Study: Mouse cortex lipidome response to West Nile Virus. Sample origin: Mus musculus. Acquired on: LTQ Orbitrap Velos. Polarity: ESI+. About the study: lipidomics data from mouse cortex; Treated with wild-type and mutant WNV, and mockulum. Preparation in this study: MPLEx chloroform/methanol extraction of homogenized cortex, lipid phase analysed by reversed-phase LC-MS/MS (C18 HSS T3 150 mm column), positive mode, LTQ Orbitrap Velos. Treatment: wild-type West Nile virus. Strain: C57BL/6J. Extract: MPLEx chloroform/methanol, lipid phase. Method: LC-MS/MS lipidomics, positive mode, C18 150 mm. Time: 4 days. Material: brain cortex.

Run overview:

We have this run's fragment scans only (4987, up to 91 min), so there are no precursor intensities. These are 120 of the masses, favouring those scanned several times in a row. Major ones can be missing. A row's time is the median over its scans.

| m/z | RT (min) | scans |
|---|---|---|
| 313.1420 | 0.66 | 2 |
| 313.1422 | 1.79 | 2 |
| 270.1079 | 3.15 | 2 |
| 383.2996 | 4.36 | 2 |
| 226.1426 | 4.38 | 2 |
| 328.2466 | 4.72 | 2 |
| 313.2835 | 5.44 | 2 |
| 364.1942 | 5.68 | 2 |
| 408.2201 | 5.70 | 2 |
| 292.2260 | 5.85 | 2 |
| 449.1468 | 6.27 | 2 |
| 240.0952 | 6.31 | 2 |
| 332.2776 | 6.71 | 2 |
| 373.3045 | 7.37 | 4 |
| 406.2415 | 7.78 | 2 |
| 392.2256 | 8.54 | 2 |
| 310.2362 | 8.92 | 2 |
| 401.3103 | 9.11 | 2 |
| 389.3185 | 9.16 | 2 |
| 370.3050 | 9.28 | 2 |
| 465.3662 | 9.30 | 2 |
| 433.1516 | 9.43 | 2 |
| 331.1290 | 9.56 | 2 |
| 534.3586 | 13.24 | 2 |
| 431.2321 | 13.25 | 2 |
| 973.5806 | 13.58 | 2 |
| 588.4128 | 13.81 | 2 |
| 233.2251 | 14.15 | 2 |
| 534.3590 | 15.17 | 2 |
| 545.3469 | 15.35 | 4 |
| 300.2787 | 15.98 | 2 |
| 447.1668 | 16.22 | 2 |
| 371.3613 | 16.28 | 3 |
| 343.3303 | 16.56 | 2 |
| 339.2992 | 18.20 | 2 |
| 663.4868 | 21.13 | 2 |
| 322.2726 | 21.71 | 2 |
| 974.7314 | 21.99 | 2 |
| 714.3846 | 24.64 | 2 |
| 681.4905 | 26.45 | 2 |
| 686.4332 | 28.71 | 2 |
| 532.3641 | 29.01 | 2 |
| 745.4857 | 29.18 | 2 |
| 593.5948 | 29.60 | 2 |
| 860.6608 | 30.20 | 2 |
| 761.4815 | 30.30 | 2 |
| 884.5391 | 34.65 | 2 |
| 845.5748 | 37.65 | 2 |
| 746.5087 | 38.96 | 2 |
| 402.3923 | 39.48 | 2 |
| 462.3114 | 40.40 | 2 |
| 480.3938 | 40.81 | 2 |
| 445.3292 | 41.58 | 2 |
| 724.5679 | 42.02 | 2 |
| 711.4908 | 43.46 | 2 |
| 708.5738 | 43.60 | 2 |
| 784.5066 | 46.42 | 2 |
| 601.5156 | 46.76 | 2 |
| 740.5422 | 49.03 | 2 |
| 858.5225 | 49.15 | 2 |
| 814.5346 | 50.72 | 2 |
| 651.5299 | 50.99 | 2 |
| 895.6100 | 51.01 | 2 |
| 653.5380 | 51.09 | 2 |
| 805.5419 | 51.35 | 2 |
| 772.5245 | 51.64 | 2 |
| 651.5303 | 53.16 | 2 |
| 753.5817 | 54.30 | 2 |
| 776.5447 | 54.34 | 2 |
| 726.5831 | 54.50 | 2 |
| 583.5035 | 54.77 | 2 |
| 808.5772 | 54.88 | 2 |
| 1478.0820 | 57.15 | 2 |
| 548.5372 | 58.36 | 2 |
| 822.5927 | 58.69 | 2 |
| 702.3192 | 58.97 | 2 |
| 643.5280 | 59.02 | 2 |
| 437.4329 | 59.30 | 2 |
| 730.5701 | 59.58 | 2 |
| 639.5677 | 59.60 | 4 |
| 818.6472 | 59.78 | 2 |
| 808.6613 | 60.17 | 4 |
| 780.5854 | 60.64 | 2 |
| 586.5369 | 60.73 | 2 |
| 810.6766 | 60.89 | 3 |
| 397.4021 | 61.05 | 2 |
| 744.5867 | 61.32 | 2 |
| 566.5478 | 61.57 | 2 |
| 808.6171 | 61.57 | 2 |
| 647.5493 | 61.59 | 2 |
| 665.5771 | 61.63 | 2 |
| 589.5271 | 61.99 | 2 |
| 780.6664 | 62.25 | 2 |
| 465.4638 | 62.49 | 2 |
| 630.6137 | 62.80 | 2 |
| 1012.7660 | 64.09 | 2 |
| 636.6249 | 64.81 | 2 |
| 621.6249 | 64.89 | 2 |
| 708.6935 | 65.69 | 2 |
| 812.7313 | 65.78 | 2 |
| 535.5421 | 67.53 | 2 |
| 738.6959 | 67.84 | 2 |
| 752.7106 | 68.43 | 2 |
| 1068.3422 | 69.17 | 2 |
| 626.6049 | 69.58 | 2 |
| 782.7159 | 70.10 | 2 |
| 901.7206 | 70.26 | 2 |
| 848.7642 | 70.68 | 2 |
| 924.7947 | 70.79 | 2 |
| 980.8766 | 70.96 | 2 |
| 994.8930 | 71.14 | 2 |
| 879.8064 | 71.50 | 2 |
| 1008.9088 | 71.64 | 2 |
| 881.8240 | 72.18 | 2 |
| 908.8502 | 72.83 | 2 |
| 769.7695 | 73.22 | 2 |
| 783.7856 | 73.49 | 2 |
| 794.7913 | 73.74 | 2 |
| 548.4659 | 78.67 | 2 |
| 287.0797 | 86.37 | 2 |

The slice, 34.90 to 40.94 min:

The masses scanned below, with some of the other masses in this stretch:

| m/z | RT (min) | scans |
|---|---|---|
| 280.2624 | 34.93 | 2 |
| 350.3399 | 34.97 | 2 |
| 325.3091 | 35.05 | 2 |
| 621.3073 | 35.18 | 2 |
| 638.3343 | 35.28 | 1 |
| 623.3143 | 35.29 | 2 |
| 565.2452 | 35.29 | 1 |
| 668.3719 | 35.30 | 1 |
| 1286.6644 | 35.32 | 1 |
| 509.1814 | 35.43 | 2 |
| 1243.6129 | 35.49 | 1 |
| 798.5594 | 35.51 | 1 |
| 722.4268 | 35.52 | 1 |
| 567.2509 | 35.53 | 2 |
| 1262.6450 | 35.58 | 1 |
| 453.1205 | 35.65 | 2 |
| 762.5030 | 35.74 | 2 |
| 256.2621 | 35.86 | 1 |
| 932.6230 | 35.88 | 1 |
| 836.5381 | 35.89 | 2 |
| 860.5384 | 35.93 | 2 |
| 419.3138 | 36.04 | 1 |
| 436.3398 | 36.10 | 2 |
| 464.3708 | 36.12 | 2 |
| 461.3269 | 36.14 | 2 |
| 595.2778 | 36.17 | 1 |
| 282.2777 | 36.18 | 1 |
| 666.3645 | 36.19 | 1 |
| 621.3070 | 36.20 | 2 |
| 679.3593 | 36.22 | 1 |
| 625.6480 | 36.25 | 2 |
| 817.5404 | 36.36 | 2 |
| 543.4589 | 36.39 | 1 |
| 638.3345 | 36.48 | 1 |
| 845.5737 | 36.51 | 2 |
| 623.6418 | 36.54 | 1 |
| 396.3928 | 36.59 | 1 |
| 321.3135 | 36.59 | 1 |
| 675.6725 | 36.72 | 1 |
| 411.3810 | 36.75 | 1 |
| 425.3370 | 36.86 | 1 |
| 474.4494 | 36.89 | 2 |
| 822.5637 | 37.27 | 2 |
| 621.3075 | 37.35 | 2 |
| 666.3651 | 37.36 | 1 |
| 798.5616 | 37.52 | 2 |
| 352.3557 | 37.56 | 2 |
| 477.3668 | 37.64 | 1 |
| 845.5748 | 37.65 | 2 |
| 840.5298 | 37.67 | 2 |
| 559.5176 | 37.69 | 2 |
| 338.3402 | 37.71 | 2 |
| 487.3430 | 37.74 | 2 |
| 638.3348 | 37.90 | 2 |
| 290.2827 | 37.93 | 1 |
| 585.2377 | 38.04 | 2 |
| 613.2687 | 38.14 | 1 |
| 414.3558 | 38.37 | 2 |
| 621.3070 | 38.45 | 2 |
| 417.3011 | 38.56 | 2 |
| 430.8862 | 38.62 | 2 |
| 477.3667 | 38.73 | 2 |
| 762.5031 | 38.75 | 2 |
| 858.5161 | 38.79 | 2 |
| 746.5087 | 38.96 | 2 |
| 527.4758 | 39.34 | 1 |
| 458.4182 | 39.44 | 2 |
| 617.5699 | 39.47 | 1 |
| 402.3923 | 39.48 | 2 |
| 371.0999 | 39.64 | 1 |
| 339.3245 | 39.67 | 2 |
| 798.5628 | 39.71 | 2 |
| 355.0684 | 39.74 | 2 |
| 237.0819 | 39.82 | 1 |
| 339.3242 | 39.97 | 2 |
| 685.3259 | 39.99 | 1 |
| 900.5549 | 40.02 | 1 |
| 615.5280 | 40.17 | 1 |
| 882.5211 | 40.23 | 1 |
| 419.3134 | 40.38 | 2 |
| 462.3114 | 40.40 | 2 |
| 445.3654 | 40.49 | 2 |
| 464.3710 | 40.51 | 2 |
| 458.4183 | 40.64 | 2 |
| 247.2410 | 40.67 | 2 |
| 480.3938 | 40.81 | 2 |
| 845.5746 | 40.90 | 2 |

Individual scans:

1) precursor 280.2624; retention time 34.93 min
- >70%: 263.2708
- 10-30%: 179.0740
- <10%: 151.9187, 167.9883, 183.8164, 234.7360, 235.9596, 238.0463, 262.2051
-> Ion formula C18H34NO+; adduct and structure open. A better scan would help confirm this. Some main peaks are unassigned, so the spectrum may be mixed.

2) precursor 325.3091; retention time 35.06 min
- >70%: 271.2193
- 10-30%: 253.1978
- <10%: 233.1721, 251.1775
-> Ion formula C21H41O2+; adduct and structure open. A better scan would help confirm this. Some main peaks are unassigned, so the spectrum may be mixed.

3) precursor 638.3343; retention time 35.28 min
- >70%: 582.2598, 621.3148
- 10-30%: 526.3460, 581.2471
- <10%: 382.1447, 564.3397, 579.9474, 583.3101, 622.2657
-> Ion formula probably C33H54NO7P2+. Another ion of the same compound would help confirm this. Some main peaks are unassigned, so the spectrum may be mixed.

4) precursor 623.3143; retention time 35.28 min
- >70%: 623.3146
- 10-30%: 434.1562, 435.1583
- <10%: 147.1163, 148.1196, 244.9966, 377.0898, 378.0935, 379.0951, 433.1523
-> Ion formula probably C33H51O7P2+. The selected precursor is its M+2 isotope peak.

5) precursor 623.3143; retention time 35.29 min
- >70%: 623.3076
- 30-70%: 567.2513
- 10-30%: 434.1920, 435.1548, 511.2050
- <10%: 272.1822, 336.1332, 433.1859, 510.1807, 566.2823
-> Ion formula probably C33H51O7P2+. The selected precursor is its M+2 isotope peak.

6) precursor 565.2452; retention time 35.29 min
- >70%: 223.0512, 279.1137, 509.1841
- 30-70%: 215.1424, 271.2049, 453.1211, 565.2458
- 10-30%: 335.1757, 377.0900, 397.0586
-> Ion formula probably C29H43O7P2+. (p = 0.58).
Annotated peaks: 565.2458 = C29H43O7P2+ precursor; 509.1841 = C25H35O7P2+ loss of C4H8; 453.1211 = C21H27O7P2+; 397.0586 = C17H19O7P2+; 377.0900 = C15H23O7P2+; 335.1757 = C19H28O3P+; 279.1137 = C15H20O3P+; 271.2049 = C19H27O+; 223.0512 = C11H12O3P+; 215.1424 = C15H19O+

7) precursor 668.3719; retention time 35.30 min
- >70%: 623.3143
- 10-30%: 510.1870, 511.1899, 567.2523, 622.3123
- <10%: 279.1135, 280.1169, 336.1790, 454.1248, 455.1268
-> Precursor loses C2H7N to 623.3143. Tentative formulas, best first: C31H59NO12P+ 0.29; C36H55NNaO9+ 0.10.

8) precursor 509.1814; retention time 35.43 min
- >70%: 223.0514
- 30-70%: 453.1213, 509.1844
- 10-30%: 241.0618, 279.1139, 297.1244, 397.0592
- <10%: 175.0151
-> Likely metal adduct ion. (p = 0.66)

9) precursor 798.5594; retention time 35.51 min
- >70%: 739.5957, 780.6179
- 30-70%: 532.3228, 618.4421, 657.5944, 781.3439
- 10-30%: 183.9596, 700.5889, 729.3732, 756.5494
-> Ion formula probably C44H81NO9P+. A better scan would help confirm this.

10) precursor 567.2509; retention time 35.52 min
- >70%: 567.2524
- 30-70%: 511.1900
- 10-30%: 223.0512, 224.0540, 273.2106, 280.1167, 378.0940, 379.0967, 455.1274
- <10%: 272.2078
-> Precursor loses C4H8 to 511.1900.

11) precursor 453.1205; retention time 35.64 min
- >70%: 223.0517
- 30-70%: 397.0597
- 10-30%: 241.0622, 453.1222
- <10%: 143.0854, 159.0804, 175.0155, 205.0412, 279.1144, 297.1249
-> Precursor loses C4H8 to 397.0597. Low-mass fragments fit 143.0854 C11H11+.

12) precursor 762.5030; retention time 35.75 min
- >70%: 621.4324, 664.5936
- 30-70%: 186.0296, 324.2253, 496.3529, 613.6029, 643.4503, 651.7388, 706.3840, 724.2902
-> Ion formula C43H73NO8P+; adduct and structure open. A better scan would help confirm this.

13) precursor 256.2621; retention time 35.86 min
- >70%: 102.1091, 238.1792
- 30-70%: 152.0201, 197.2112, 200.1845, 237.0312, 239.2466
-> Ion formula probably C16H34NO+.

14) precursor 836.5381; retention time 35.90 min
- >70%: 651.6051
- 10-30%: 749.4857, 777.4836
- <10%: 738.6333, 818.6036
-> Ion formula C46H79NO10P+; adduct and structure open. A better scan would help confirm this. (p = 0.96).
Annotated peaks: 651.6051 = C45H79O2+

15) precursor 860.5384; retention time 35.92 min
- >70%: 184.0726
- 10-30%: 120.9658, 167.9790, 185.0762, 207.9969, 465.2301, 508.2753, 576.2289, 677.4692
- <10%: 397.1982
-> Ion formula probably C48H79NO10P+. Another ion of the same compound would help confirm this. (p = 0.84).
Annotated peaks: 677.4692 = C43H66O4P+; 465.2301 = C31H31NO3+•; 184.0726 = C5H15NO4P+

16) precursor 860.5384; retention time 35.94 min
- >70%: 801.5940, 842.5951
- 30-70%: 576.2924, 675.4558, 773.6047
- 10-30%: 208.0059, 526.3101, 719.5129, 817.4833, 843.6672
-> Ion formula probably C48H79NO10P+. Another ion of the same compound would help confirm this.

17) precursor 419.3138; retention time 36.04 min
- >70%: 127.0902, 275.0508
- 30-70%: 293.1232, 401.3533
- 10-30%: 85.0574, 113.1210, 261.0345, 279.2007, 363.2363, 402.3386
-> Ion formula probably C26H43O4+. A better scan would help confirm this. Some main peaks are unassigned, so the spectrum may be mixed.

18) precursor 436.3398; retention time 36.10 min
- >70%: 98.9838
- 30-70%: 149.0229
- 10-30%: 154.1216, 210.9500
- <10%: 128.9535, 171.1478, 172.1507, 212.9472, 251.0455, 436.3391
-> Ion formula probably C26H46NO4+. A better scan would help confirm this. Some main peaks are unassigned, so the spectrum may be mixed.

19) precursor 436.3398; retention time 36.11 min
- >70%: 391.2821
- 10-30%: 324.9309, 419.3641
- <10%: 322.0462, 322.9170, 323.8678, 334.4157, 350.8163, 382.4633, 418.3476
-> Ion formula probably C26H46NO4+. (p = 0.66).
Annotated peaks: 391.2821 = C24H39O4+ loss of C2H7N

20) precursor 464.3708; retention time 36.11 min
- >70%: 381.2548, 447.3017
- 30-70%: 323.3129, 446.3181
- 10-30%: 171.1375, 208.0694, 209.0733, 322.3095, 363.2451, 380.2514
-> Ion formula C28H50NO4+; adduct and structure open. A better scan would help confirm this. Some main peaks are unassigned, so the spectrum may be mixed.

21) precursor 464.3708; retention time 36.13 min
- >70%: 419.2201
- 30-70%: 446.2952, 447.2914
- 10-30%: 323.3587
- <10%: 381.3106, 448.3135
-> Ion formula C28H50NO4+; adduct and structure open. A better scan would help confirm this. Some main peaks are unassigned, so the spectrum may be mixed.

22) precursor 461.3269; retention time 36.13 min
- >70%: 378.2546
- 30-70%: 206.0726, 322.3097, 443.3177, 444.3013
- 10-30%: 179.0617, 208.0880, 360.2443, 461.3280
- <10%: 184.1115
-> Precursor loses NH3 to 444.3013, H2O to 443.3177. Tentative formulas, best first: C28H46ClN2O+ 0.55. If right, neutral C28H45ClN2O, [M+H]+. Under C28H46ClN2O+: fragment formulas: 444.3013 C28H43ClNO+, 443.3177 C28H44ClN2+, 378.2546 C23H37ClNO+, 360.2443 C23H35ClN+, 322.3097 C21H40NO+, 208.0880 C12H15ClN+, 206.0726 C12H13ClN+, 184.1115 C13H14N+, 179.0617 C11H12Cl+.

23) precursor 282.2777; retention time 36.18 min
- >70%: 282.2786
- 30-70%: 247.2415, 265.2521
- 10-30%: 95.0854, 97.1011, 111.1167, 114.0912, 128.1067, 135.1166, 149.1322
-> Tentatively the lipid FA 18:1 amide (C18H35NO, [M+H]+). (p = 0.53).
Annotated peaks: 282.2786 = C18H36NO+ precursor; 265.2521 = C18H33O+ loss of NH3; 247.2415 = C18H31+ loss of H2O + NH3; 149.1322 = C11H17+; 135.1166 = C10H15+; 128.1067 = C7H14NO+; 114.0912 = C6H12NO+; 111.1167 = C8H15+; 97.1011 = C7H13+; 95.0854 = C7H11+

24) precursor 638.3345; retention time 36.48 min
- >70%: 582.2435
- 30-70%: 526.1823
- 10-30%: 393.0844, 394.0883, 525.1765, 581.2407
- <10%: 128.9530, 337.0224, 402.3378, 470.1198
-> Ion formula probably C33H54NO7P2+. Another ion of the same compound would help confirm this. Some main peaks are unassigned, so the spectrum may be mixed.

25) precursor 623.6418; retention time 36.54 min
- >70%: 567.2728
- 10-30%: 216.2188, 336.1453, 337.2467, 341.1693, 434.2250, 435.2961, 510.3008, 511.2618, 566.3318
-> Ion formula probably C40H83N2O2+. A better scan would help confirm this.

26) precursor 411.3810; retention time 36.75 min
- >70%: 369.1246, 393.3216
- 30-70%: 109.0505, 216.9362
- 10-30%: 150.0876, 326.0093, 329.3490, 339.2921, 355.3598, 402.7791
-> Ion formula probably C26H51O3+. A better scan would help confirm this. Some main peaks are unassigned, so the spectrum may be mixed.

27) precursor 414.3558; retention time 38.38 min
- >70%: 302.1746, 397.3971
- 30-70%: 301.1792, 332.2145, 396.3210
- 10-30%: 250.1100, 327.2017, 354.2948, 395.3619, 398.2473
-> Ion formula probably C24H48NO4+.

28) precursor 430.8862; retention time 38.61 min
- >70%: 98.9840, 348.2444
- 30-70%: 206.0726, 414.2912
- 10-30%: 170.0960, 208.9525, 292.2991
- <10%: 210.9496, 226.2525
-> Likely inorganic or metal-containing ion. A better scan would help confirm this. (p = 0.78)

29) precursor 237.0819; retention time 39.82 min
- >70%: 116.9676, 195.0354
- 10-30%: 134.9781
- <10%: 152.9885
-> Likely inorganic or metal-containing ion. (p = 0.93)

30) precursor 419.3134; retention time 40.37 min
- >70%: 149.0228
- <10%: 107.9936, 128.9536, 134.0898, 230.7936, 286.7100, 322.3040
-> Likely formula C26H42O4 ([M+H]+, ion C26H43O4+). (p = 0.70).
Annotated peaks: 149.0228 = C8H5O3+
Candidates for C26H42O4 [M+H]+, with the chance of each: 24% Diisononyl phthalate, CC(C)CCCCCCOC(=O)c1ccccc1C(=O)OCCCCCCC(C)C; 6% Octyl decyl phthalate, CCCCCCCCCCOC(=O)c1ccccc1C(=O)OCCCCCCCC; 5% 2-O-(5-methylhexyl) 1-O-undecyl benzene-1,2-dicarboxylate, CCCCCCCCCCCOC(=O)c1ccccc1C(=O)OCCCCC(C)C; 4% 1-O-dodecyl 2-O-(4-methylpentyl) benzene-1,2-dicarboxylate, CCCCCCCCCCCCOC(=O)c1ccccc1C(=O)OCCCC(C)C; 4% 2-O-butan-2-yl 1-O-tetradecyl benzene-1,2-dicarboxylate, CCCCCCCCCCCCCCOC(=O)c1ccccc1C(=O)OC(C)CC; 57% something else

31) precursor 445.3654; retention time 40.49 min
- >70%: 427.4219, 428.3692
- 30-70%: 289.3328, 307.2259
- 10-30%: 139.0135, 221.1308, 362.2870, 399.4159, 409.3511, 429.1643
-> Ion formula probably C29H49O3+. Some main peaks are unassigned, so the spectrum may be mixed.

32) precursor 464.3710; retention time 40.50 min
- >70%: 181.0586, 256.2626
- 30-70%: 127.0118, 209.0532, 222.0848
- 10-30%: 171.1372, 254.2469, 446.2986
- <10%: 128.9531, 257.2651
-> Ion formula probably C28H50NO4+. A better scan would help confirm this. Some main peaks are unassigned, so the spectrum may be mixed.

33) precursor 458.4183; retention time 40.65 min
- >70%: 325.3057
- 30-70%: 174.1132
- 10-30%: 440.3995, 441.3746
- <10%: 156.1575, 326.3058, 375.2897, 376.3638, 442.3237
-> Ion formula C27H56NO4+; adduct and structure open. A better scan would help confirm this.

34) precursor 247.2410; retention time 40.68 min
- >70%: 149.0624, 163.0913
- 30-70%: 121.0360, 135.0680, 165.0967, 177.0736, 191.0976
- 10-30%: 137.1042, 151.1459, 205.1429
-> Ion formula C18H31+; adduct and structure open. A better scan would help confirm this. Some main peaks are unassigned, so the spectrum may be mixed.

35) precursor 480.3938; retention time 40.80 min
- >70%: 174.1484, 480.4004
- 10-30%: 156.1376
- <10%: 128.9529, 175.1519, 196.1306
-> Low-mass fragments fit 174.1484 C9H20NO2+. Tentative formulas, best first: C29H55NO2P+ 0.12.

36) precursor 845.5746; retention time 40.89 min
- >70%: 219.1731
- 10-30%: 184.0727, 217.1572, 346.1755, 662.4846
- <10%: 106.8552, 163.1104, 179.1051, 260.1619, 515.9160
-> Tentatively the lipid PC 40:9 (C48H78NO8P, [M+NH4]+). A better scan would help confirm this. (p = 0.69).
Annotated peaks: 346.1755 = C16H29NO5P+; 219.1731 = C15H23O+; 217.1572 = C15H21O+; 184.0727 = C5H15NO4P+; 163.1104 = C11H15O+

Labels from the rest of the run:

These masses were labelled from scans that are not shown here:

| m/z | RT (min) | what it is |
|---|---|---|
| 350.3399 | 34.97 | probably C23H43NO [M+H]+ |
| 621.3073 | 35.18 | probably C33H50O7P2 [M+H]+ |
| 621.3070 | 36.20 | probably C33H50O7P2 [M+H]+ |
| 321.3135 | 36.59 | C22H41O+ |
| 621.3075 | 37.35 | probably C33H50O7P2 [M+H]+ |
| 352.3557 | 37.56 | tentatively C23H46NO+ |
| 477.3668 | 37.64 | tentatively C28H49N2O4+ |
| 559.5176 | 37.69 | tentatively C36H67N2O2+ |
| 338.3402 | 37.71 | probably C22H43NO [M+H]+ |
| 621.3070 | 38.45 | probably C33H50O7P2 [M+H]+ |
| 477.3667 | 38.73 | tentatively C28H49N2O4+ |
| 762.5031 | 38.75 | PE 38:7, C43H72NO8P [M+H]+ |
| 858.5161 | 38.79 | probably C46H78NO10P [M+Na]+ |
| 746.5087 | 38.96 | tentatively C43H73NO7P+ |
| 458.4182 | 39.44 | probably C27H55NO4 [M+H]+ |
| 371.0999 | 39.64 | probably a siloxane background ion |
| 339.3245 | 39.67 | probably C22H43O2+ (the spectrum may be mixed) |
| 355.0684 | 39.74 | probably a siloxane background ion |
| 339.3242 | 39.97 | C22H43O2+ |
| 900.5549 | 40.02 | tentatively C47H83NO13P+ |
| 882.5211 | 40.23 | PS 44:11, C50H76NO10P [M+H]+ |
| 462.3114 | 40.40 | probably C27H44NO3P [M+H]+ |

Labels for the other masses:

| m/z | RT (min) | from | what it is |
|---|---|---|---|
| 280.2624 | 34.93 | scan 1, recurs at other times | probably C18H34NO+ (the spectrum may be mixed) (perhaps background, or a peak's tail) |
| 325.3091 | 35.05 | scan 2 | probably C21H41O2+ (the spectrum may be mixed) |
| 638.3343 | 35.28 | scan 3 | tentatively C33H54NO7P2+ (the spectrum may be mixed) |
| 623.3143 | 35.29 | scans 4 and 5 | perhaps an isotope peak of C33H51O7P2+ |
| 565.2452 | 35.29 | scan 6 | tentatively C29H43O7P2+ |
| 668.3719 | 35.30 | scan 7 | unassigned |
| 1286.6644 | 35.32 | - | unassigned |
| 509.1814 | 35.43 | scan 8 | probably a metal adduct ion |
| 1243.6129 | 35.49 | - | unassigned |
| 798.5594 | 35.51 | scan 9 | tentatively C44H81NO9P+ |
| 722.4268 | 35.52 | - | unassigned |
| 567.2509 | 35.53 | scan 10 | unassigned |
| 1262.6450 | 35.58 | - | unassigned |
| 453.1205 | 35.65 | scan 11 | unassigned |
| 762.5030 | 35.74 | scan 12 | probably C43H73NO8P+ |
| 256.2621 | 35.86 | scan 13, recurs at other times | tentatively C16H34NO+ (perhaps background, or a peak's tail) |
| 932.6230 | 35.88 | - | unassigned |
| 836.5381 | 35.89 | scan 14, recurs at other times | probably C46H79NO10P+ (perhaps background, or a peak's tail) |
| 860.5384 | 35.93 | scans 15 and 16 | tentatively C48H79NO10P+ |
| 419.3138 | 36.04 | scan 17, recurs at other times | tentatively C26H43O4+ (the spectrum may be mixed) (perhaps background, or a peak's tail) |
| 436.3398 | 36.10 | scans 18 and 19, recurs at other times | tentatively C26H46NO4+ (the spectrum may be mixed) (perhaps background, or a peak's tail) |
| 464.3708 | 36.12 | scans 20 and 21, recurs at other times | probably C28H50NO4+ (the spectrum may be mixed) (perhaps background, or a peak's tail) |
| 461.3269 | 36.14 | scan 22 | unassigned |
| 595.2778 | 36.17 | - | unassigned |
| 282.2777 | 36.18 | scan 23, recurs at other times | tentatively FA 18:1 amide, C18H35NO [M+H]+, usually a lab contaminant (perhaps background, or a peak's tail) |
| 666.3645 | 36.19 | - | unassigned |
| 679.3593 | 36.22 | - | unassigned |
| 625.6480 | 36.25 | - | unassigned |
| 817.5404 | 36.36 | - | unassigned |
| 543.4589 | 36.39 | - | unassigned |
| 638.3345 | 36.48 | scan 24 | tentatively C33H54NO7P2+ (the spectrum may be mixed) |
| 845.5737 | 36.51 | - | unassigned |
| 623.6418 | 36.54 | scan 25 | tentatively C40H83N2O2+ |
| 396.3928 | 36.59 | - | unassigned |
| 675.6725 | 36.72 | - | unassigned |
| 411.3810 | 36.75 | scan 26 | tentatively C26H51O3+ (the spectrum may be mixed) |
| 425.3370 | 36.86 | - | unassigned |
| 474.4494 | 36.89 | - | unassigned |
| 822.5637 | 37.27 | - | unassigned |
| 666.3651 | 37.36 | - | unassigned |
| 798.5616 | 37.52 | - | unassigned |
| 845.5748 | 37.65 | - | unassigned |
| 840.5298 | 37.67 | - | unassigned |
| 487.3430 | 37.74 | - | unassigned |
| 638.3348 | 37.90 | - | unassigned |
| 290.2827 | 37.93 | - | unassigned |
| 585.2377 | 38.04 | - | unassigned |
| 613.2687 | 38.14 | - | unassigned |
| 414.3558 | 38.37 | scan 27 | tentatively C24H48NO4+ |
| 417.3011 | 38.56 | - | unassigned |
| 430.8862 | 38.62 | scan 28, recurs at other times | probably an inorganic or metal-containing ion (perhaps background, or a peak's tail) |
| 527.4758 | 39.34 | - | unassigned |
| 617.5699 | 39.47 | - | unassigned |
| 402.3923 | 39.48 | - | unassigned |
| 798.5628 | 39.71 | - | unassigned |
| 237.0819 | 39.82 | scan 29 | probably an inorganic or metal-containing ion |
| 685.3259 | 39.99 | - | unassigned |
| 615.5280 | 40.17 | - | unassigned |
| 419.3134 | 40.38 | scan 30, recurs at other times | probably C26H42O4 [M+H]+ (perhaps background, or a peak's tail) |
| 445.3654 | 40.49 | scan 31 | tentatively C29H49O3+ (the spectrum may be mixed) |
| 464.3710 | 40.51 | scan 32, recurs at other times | tentatively C28H50NO4+ (the spectrum may be mixed) (perhaps background, or a peak's tail) |
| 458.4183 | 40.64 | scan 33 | probably C27H56NO4+ |
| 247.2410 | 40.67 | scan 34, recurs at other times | probably C18H31+ (the spectrum may be mixed) (perhaps background, or a peak's tail) |
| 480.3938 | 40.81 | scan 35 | unassigned |
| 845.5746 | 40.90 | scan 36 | tentatively PC 40:9, C48H78NO8P [M+NH4]+ |